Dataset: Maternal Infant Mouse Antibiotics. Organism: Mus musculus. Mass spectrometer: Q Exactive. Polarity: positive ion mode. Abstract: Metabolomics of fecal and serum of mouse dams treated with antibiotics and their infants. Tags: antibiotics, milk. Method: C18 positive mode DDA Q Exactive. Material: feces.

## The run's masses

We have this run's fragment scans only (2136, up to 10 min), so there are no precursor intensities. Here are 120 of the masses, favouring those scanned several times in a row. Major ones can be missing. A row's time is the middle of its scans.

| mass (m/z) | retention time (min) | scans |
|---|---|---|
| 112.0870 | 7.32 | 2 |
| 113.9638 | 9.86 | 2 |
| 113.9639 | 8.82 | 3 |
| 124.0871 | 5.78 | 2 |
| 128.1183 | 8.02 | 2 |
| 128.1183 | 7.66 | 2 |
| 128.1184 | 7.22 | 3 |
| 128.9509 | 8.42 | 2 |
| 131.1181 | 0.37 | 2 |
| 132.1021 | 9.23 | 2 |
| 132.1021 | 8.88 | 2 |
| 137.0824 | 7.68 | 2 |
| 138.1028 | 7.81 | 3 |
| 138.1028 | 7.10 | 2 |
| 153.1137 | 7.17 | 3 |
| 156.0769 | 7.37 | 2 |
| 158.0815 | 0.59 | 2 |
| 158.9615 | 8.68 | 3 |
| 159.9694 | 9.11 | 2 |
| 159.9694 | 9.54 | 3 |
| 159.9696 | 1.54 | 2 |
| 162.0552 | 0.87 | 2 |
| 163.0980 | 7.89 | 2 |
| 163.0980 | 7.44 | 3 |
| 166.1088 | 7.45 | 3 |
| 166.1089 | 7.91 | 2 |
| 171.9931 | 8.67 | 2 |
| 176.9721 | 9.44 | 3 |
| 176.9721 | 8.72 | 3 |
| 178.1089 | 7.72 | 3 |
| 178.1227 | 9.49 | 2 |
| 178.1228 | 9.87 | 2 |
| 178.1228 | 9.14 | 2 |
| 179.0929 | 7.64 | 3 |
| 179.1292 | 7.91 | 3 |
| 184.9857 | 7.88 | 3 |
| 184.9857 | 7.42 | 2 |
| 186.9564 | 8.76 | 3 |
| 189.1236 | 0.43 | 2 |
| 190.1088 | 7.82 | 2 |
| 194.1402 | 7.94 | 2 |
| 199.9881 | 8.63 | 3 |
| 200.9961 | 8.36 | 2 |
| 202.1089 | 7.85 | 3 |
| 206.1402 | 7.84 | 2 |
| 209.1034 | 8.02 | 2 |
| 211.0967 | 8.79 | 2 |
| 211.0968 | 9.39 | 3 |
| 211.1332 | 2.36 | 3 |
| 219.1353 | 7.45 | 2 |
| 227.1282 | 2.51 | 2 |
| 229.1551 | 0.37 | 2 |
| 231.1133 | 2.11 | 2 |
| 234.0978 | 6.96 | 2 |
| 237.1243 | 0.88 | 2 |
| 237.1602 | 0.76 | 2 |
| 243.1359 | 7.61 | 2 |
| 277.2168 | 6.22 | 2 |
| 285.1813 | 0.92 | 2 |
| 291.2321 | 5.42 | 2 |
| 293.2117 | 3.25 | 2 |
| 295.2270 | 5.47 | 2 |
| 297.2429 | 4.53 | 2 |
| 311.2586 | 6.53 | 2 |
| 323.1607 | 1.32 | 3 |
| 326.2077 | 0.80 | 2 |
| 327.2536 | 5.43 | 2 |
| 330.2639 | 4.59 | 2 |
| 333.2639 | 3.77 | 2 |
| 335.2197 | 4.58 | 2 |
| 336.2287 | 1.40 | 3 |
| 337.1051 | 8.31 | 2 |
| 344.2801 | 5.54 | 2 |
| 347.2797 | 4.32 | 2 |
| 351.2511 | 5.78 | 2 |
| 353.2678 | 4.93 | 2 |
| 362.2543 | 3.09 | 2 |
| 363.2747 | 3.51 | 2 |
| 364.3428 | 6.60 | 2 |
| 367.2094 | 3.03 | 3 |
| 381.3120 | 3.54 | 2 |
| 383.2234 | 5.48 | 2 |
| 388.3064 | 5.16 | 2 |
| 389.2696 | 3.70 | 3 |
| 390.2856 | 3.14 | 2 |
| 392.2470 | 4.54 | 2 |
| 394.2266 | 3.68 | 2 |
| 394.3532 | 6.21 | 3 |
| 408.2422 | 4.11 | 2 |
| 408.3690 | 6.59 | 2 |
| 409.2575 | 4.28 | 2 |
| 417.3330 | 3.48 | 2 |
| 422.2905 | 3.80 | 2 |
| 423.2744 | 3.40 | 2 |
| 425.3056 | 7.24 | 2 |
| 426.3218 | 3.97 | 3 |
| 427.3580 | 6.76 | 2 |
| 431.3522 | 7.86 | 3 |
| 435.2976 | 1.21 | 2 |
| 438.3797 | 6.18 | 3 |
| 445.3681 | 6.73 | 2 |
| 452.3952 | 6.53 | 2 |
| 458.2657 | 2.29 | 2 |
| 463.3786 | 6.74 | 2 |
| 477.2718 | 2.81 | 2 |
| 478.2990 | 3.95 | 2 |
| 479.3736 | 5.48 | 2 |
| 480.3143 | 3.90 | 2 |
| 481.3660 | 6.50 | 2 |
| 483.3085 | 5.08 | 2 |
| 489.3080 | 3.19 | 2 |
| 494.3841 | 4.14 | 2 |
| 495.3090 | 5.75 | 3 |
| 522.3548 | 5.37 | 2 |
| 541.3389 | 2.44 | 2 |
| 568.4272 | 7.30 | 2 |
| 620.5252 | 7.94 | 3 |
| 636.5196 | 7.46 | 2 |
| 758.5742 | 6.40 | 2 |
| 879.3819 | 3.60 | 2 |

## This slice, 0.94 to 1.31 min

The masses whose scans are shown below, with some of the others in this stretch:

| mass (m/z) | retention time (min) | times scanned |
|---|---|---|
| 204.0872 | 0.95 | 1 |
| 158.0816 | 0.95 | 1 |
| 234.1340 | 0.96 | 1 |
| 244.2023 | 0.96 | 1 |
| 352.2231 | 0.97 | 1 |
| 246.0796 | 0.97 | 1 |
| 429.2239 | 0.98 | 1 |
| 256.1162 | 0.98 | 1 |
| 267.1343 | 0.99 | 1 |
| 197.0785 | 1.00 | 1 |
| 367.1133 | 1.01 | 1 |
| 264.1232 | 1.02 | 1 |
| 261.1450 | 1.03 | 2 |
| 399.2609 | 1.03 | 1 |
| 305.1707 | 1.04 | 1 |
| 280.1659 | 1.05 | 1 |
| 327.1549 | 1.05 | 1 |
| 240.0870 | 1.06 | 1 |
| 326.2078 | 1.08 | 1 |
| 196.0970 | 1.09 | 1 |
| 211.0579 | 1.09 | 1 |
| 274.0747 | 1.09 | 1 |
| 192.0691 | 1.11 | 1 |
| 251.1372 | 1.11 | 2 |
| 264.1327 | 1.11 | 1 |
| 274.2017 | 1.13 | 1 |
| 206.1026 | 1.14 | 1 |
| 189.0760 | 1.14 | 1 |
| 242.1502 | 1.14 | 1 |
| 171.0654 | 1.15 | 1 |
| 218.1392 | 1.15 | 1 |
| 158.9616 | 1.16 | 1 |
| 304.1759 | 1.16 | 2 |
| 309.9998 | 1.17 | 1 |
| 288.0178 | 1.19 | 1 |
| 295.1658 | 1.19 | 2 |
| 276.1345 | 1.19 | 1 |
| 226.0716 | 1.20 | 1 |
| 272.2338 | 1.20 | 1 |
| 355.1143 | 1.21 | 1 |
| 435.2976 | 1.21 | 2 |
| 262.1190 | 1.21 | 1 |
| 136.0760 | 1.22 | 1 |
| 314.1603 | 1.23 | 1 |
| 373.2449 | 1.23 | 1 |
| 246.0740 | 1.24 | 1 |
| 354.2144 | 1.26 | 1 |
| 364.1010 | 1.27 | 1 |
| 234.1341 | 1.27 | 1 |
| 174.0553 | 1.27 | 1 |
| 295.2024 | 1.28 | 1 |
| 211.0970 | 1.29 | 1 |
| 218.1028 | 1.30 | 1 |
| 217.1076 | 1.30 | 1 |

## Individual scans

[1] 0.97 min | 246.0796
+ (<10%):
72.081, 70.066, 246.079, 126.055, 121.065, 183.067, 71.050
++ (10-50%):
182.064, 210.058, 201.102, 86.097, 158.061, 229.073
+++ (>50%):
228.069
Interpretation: Losses from the precursor: H2O to 228.069, 2 H2O to 210.058, CH2O2 + H2O to 182.064. Assigned product ions: 228.069 C10H14NO3S+, 210.058 C10H12NO2S+, 182.064 C9H12NOS+, 86.097 C5H12N+. Ion C10H16NO4S+, likely [M+H]+ of C10H15NO4S; structure open.

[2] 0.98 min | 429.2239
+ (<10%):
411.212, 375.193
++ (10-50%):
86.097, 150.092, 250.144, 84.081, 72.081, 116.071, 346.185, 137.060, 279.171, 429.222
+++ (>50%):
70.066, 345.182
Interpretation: Assigned ions: 345.182 C19H25N2O4+, 250.144 C14H20NO3+, 150.092 C9H12NO+, 86.097 C5H12N+, 84.081 C5H10N+, 70.066 C4H8N+. Ion C20H33N2O8+, likely [M+H]+ of C20H32N2O8; structure open. Class: Phenols.
Candidates for C20H32N2O8 [M+H]+, with the chance of each: COc1cc(CCC(=O)NCCCCNCC(=O)C(O)C(O)C(O)CO)ccc1O (in silico), p=22%; not listed, p=78%

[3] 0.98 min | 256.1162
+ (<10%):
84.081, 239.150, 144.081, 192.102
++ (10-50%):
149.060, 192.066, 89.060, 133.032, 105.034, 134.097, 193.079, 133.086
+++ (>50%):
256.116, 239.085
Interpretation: Composition C10H19NNaO5+; not identified further. This ion alone may not settle the call.

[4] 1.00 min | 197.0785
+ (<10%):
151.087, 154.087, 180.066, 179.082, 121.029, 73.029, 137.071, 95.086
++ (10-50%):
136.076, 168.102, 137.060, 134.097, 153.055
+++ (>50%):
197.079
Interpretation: Fragments with one fitting formula: 153.055 C8H9O3+, 151.087 C8H11N2O+, 137.071 C7H9N2O+, 95.086 C7H11+, 73.029 C3H5O2+.

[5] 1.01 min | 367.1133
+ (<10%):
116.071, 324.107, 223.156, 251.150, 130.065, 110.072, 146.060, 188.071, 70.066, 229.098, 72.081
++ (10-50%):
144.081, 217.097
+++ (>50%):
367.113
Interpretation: Losses from the precursor: HNCO to 324.107. Fragments with one fitting formula: 144.081 C10H10N+, 130.065 C9H8N+, 116.071 C5H10NO2+, 110.072 C5H8N3+, 70.066 C4H8N+. Often a marker: 130.065 (indole methylene), 110.072 (histidine immonium), 70.066 (proline immonium); isomers are possible.

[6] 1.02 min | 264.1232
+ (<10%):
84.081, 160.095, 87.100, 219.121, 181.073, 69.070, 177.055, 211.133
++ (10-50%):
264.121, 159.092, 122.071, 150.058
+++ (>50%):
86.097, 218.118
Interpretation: Losses from the precursor: CH2O2 to 218.118. Fragment formulas: 218.118 C13H16NO2+, 86.097 C5H12N+. Ion formula probably C14H18NO4+.

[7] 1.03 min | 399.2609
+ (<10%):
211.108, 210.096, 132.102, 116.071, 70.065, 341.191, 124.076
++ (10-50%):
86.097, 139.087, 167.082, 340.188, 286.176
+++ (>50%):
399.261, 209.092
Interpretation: Losses from the precursor: C3H9N to 340.188. Ion formula probably C19H35N4O5+. This spectrum alone may not be enough to confirm it.

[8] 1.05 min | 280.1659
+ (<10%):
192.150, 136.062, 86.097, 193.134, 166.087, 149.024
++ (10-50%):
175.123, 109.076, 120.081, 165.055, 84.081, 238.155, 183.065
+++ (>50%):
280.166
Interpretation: Ion formula probably C14H22N3O3+. Class: Carboxylic acids and derivatives.

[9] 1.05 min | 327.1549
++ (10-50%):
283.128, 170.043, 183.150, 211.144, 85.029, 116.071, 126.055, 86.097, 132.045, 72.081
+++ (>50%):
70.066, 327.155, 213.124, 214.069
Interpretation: Fragments with one fitting formula: 126.055 C6H8NO2+, 116.071 C5H10NO2+, 86.097 C5H12N+, 85.029 C4H5O2+, 70.066 C4H8N+. Often a marker: 86.097 (leucine or isoleucine immonium), 70.066 (proline immonium); isomers are possible.

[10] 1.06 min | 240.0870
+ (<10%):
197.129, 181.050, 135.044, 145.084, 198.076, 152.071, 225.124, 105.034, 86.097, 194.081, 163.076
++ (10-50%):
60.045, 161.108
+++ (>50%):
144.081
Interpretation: Fragments: 198.076 C9H12NO4+, 181.050 C9H9O4+, 152.071 C8H10NO2+, 144.081 C10H10N+, 135.044 C8H7O2+, 60.045 C2H6NO+. Tentatively CC(=O)NC(Cc1ccc(O)c(O)c1)C(=O)O or a related isomer (C11H13NO5, [M+H]+).

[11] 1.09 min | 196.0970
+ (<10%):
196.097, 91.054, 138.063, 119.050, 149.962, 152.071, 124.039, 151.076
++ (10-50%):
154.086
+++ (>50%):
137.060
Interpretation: C10H13NO3, seen as [M+H]+; assigned to N-Acetyldopamine, CC(=O)NCCc1ccc(O)c(O)c1. Class: Phenols.
Candidates for C10H13NO3 [M+H]+, with the chance of each: N-Acetyldopamine, CC(=O)NCCc1ccc(O)c(O)c1, p=96%; not listed, p=4%

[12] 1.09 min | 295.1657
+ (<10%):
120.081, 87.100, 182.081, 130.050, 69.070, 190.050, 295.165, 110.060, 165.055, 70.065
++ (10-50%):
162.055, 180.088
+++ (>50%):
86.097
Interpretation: Assigned product ions: 162.055 C9H8NO2+, 86.097 C5H12N+. [M+H]+ of C15H22N2O4; probably H-Leu-Tyr-OH, CC(C)CC(N)C(=O)NC(Cc1ccc(O)cc1)C(=O)O or a near isomer. Class: Carboxylic acids and derivatives.

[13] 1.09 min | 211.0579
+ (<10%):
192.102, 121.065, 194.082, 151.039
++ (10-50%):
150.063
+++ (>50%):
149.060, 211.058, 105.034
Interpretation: Composition C8H12NaO5+; not identified further. This ion alone may not settle the call.

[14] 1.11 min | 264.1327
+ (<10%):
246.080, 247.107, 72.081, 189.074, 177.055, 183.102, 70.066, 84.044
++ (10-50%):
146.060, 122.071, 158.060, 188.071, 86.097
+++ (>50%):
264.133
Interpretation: Losses from the precursor: NH3 to 247.107. Ion C11H19N3NaO3+, likely [M+Na]+ of C11H19N3O3; structure open. This ion alone may not settle the call.

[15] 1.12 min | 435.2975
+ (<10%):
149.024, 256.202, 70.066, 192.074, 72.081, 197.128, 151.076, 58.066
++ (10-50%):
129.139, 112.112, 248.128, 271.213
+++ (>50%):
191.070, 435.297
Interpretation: Fragments with one fitting formula: 151.076 C9H11O2+, 129.139 C7H17N2+, 112.112 C7H14N+, 72.081 C4H10N+, 70.066 C4H8N+. Candidate ion formulas, none certain: C23H39N4O4+, score 0.23.

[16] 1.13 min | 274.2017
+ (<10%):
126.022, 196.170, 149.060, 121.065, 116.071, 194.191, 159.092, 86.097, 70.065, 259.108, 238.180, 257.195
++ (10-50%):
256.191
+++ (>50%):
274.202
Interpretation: Losses from the precursor: H2O to 256.191, 2 H2O to 238.180. Assigned ions: 256.191 C14H26NO3+, 196.170 C12H22NO+, 194.191 C13H24N+, 149.060 C9H9O2+, 121.065 C8H9O+, 116.071 C5H10NO2+. Ion C14H28NO4+, likely [M+H]+ of C14H27NO4; structure open.
Candidates for C14H27NO4 [M+H]+, with the chance of each: CC1NC(CCCCCC(O)CC(=O)O)CCC1O (in silico), p=12%; CCCC(O)CC1CCCC(CC(O)CC(=O)O)N1 (in silico), p=3%; not listed, p=85%

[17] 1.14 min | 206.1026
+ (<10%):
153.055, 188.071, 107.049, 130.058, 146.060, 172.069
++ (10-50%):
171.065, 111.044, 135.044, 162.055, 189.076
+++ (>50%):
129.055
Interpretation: Peaks explained: 171.065 C8H11O4+, 129.055 C6H9O3+. Ion C8H16NO5+, likely [M+NH4]+ of C8H12O5; structure open.
Candidates for C8H12O5 [M+NH4]+, with the chance of each: 2-[(2S,5R)-5-(carboxymethyl)oxolan-2-yl]acetic acid, O=C(O)CC1CCC(CC(=O)O)O1, p=28%; not listed, p=72%

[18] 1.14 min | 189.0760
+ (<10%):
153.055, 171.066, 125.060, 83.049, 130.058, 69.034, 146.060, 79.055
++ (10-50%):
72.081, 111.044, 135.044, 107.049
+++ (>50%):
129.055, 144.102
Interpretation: Appears at about the same time as scan 17, and together they fit one molecule, C8H12O5, as [M+NH4]+ there and [M+H]+ here. So this ion is probably C8H13O5+.

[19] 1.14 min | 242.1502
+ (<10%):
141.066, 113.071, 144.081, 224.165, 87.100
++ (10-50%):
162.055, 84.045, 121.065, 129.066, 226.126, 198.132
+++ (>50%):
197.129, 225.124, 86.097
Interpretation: Comes out with scan 14, and the two masses fit one molecule, C11H19N3O3, as [M+Na]+ there and [M+H]+ here. Losses from the precursor: NH3 to 225.124, CH3NO to 197.129. Assigned ions: 225.124 C11H17N2O3+, 197.129 C10H17N2O2+, 86.097 C5H12N+, 84.045 C4H6NO+. Tentatively CC(C)CC1NC(=O)C(CCC(N)=O)NC1=O or a related isomer (C11H19N3O3, [M+H]+). Class: Carboxylic acids and derivatives.

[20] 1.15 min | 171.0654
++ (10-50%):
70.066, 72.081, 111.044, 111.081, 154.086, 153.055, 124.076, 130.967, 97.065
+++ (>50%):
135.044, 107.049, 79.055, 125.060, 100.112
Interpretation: Losses from the precursor: 2 H2O to 135.044, CH2O2 to 125.060, C2H4O2 to 111.044, CH2O2 + H2O to 107.049. Fragments with one fitting formula: 125.060 C7H9O2+, 111.081 C7H11O+, 111.044 C6H7O2+, 107.049 C7H7O+, 79.055 C6H7+.

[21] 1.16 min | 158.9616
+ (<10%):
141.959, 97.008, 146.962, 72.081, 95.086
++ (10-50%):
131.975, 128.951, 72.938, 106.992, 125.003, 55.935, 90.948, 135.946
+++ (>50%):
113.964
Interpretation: Reads as salt cluster ion.

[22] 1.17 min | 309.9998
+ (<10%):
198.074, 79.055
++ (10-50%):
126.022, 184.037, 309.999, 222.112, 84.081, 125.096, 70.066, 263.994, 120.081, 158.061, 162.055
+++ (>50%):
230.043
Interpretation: Losses from the precursor: CH2O2 to 263.994, SO3 to 230.043. Ion formula probably C10H9NNaO7S+. This ion alone may not settle the call.

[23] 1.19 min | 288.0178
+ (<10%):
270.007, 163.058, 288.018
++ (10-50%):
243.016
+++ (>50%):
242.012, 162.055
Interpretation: Assigned ions: 270.007 C10H8NO6S+, 242.012 C9H8NO5S+, 162.055 C9H8NO2+. Ion C10H10NO7S+, likely [M+H]+ of C10H9NO7S; structure open.
Candidates for C10H9NO7S [M+H]+, with the chance of each: O=C(O)CC1C(=O)Nc2ccc(OS(=O)(=O)O)cc21 (in silico), p=11%; not listed, p=89%

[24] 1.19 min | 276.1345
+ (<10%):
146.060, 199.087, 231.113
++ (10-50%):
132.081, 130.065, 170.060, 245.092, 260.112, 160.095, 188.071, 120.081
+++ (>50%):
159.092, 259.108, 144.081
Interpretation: Losses from the precursor: NH3 to 259.108, CH5N to 245.092. Assigned product ions: 259.108 C14H15N2O3+, 159.092 C10H11N2+, 144.081 C10H10N+. [M+H]+ of C14H17N3O3; probably tryptophylalanine, CC(NC(=O)C(N)Cc1c[nH]c2ccccc12)C(=O)O or a near isomer. Class: Carboxylic acids and derivatives.

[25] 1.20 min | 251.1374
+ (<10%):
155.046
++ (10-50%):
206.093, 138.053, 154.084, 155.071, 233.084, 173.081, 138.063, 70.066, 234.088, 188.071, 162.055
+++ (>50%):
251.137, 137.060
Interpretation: Ion formula probably C11H20N2NaO3+. This ion alone may not settle the call.

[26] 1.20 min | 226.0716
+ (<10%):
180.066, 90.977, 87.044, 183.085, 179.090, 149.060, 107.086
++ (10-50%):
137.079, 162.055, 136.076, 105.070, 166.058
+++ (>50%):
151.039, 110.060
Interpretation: Peaks explained: 180.066 C9H10NO3+, 162.055 C9H8NO2+, 151.039 C8H7O3+, 136.076 C8H10NO+, 110.060 C6H8NO+, 105.070 C8H9+. Ion C10H12NO5+, likely [M+H]+ of C10H11NO5; structure open.

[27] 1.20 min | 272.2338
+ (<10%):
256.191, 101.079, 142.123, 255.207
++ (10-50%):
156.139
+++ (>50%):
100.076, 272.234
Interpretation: Assigned ions: 156.139 C9H18NO+, 100.076 C5H10NO+. Ion C14H30N3O2+, likely [M+H]+ of C14H29N3O2; structure open.

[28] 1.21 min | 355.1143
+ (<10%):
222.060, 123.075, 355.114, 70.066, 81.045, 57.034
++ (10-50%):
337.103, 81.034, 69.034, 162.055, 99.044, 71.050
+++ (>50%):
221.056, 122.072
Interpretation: Losses from the precursor: H2O to 337.103. Fragments with one fitting formula: 122.072 C6H8N3+, 99.044 C5H7O2+, 81.034 C5H5O+, 71.050 C4H7O+, 69.034 C4H5O+.

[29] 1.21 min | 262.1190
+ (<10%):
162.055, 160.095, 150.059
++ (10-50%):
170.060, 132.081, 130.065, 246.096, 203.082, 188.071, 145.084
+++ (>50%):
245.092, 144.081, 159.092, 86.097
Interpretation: Assigned product ions: 245.092 C13H13N2O3+, 170.060 C11H8NO+, 159.092 C10H11N2+, 144.081 C10H10N+. C13H15N3O3, [M+H]+: Trp-gly or an isomer (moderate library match). NC(Cc1c[nH]c2ccccc12)C(=O)NCC(=O)O. Class: Carboxylic acids and derivatives.

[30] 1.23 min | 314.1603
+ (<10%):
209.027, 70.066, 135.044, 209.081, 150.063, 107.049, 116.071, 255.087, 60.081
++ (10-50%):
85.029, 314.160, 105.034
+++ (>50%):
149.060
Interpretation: Peaks explained: 149.060 C9H9O2+, 105.034 C7H5O+, 85.029 C4H5O2+. Composition C15H24NO6+; not identified further. Class: Fatty Acyls.

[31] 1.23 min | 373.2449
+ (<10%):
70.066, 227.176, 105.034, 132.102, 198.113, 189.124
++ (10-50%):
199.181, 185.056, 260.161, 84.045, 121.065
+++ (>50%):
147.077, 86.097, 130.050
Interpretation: Assigned product ions: 147.077 C5H11N2O3+, 86.097 C5H12N+. Tentatively Ile-Ile-Gln, CCC(C)C(N)C(=O)NC(C(=O)NC(CCC(N)=O)C(=O)O)C(C)CC or a related isomer (C17H32N4O5, [M+H]+).
Candidates for C17H32N4O5 [M+H]+, with the chance of each: Ile-Ile-Gln, CCC(C)C(N)C(=O)NC(C(=O)NC(CCC(N)=O)C(=O)O)C(C)CC, p=12%; Ile-Leu-Gln, CCC(C)C(N)C(=O)NC(CC(C)C)C(=O)NC(CCC(N)=O)C(=O)O, p=4%; Leu-Leu-Gln, CC(C)CC(N)C(=O)NC(CC(C)C)C(=O)NC(CCC(N)=O)C(=O)O, p=3%; not listed, p=81%

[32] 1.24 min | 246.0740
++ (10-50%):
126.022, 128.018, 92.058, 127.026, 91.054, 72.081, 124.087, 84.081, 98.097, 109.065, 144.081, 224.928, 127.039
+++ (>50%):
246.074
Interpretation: Composition C11H13NNaO4+; not identified further. This ion alone may not settle the call.

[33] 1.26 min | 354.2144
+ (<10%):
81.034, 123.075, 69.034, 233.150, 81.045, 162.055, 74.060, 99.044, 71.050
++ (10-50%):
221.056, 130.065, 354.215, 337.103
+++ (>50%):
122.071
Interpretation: Fragments with one fitting formula: 130.065 C9H8N+, 122.071 C6H8N3+, 81.045 C4H5N2+, 81.034 C5H5O+, 69.034 C4H5O+. Often a marker: 130.065 (indole methylene); isomers are possible.

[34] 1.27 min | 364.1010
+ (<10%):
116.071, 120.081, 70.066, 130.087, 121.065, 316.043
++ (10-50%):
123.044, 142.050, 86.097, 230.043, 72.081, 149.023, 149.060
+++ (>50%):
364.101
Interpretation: Fragments with one fitting formula: 142.050 C6H8NO3+, 123.044 C7H7O2+, 116.071 C5H10NO2+, 86.097 C5H12N+, 72.081 C4H10N+. Often a marker: 86.097 (leucine or isoleucine immonium); isomers are possible. Candidate ion formulas, none certain: C15H19NNaO8+, score 0.17.

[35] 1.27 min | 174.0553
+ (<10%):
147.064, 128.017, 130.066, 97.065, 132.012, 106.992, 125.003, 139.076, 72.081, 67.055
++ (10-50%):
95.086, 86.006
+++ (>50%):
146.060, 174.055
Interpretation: Losses from the precursor: CO to 146.060. Ion C10H8NO2+, likely [M+H]+ of C10H7NO2; structure open. This scan alone may not settle the call.
Candidates for C10H7NO2 [M+H]+, with the chance of each: 2-quinolinecarboxylic acid, O=C(O)c1ccc2ccccc2n1, p=17%; not listed, p=83%

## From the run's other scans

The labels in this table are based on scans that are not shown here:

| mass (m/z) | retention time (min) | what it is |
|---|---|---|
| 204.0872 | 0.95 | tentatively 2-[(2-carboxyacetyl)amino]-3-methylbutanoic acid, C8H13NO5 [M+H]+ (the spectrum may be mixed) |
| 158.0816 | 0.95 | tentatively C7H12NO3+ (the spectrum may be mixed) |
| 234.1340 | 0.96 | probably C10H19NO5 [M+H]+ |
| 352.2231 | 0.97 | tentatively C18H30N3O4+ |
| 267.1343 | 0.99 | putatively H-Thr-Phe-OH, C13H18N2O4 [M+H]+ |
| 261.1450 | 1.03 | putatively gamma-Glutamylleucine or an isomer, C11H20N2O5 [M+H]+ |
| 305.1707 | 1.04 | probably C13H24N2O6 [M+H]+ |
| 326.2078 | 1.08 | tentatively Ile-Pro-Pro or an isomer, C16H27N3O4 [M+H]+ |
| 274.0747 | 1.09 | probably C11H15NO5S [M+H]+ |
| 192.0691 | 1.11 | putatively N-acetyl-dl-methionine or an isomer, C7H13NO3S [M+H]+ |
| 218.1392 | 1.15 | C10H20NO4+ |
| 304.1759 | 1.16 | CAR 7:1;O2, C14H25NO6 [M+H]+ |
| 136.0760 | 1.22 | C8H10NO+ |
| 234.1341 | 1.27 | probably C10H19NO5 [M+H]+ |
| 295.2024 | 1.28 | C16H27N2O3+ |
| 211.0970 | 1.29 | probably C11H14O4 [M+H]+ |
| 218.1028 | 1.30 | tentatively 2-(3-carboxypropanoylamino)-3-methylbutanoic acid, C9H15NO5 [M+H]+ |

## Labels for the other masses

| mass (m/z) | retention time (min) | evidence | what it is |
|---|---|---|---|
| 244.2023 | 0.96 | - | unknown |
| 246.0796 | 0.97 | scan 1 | probably C10H15NO4S [M+H]+ |
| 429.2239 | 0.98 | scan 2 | probably C20H32N2O8 [M+H]+ |
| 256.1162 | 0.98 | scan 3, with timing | probably [M+Na]+ of the molecule that gives 234.1340 (C10H19NO5) |
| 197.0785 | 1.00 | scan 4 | unknown |
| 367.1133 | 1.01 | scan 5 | unknown |
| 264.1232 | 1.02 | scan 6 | tentatively C14H18NO4+ |
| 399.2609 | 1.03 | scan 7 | tentatively C19H35N4O5+ |
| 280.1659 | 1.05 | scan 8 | tentatively C14H22N3O3+ |
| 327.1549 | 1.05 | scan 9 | unknown |
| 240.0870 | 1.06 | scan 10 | tentatively CC(=O)NC(Cc1ccc(O)c(O)c1)C(=O)O or an isomer, C11H13NO5 [M+H]+ |
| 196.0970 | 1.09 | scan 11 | N-Acetyldopamine, C10H13NO3 [M+H]+ |
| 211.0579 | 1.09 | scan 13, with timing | probably [M+Na]+ of the molecule that gives 206.1026 (C8H12O5) |
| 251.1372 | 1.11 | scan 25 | tentatively C11H20N2NaO3+ |
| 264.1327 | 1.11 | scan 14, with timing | probably [M+Na]+ of the molecule that gives 242.1502 (tentatively CC(C)CC1NC(=O)C(CCC(N)=O)NC1=O or an isomer) |
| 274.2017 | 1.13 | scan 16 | probably C14H27NO4 [M+H]+ |
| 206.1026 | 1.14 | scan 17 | probably C8H12O5 [M+NH4]+ |
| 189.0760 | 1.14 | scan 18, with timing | probably [M+H]+ of the molecule that gives 206.1026 (C8H12O5) |
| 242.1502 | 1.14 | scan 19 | tentatively CC(C)CC1NC(=O)C(CCC(N)=O)NC1=O or an isomer, C11H19N3O3 [M+H]+ |
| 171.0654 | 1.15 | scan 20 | unknown |
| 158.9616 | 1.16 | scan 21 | probably a salt cluster ion |
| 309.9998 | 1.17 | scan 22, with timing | probably [M+Na]+ of the molecule that gives 288.0178 (C10H9NO7S) |
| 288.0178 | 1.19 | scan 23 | probably C10H9NO7S [M+H]+ |
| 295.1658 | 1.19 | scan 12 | likely H-Leu-Tyr-OH or an isomer, C15H22N2O4 [M+H]+ |
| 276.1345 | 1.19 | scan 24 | likely tryptophylalanine or an isomer, C14H17N3O3 [M+H]+ |
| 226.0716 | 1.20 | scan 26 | probably C10H11NO5 [M+H]+ |
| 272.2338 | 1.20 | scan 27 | probably C14H29N3O2 [M+H]+ |
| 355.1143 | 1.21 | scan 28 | unknown |
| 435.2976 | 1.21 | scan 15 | unknown |
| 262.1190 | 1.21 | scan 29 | tentatively Trp-gly or an isomer, C13H15N3O3 [M+H]+ |
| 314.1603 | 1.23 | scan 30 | C15H24NO6+ |
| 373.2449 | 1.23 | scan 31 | tentatively Ile-Ile-Gln or an isomer, C17H32N4O5 [M+H]+ |
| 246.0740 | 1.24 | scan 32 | probably C11H13NNaO4+ |
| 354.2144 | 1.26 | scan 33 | unknown |
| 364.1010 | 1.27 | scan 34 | unknown |
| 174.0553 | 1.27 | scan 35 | probably C10H7NO2 [M+H]+ |
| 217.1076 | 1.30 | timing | probably [M+H-NH3]+ of the molecule that gives 234.1341 (C10H19NO5) |

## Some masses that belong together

- At 0.96 min, 2 masses probably come from one molecule, C10H19NO5: 234.1340 [M+H]+ and 256.1162 [M+Na]+.
- At 1.14 min, 3 masses probably come from one molecule, C8H12O5: 206.1026 [M+NH4]+, 189.0760 [M+H]+ and 211.0579 [M+Na]+.
- At 1.14 min, 2 masses probably come from one molecule, tentatively CC(C)CC1NC(=O)C(CCC(N)=O)NC1=O or an isomer (C11H19N3O3): 242.1502 [M+H]+ and 264.1327 [M+Na]+.
- At 1.19 min, 2 masses probably come from one molecule, C10H9NO7S: 288.0178 [M+H]+ and 309.9998 [M+Na]+.
- At 1.27 min, 2 masses probably come from one molecule, C10H19NO5: 234.1341 [M+H]+ and 217.1076 [M+H-NH3]+.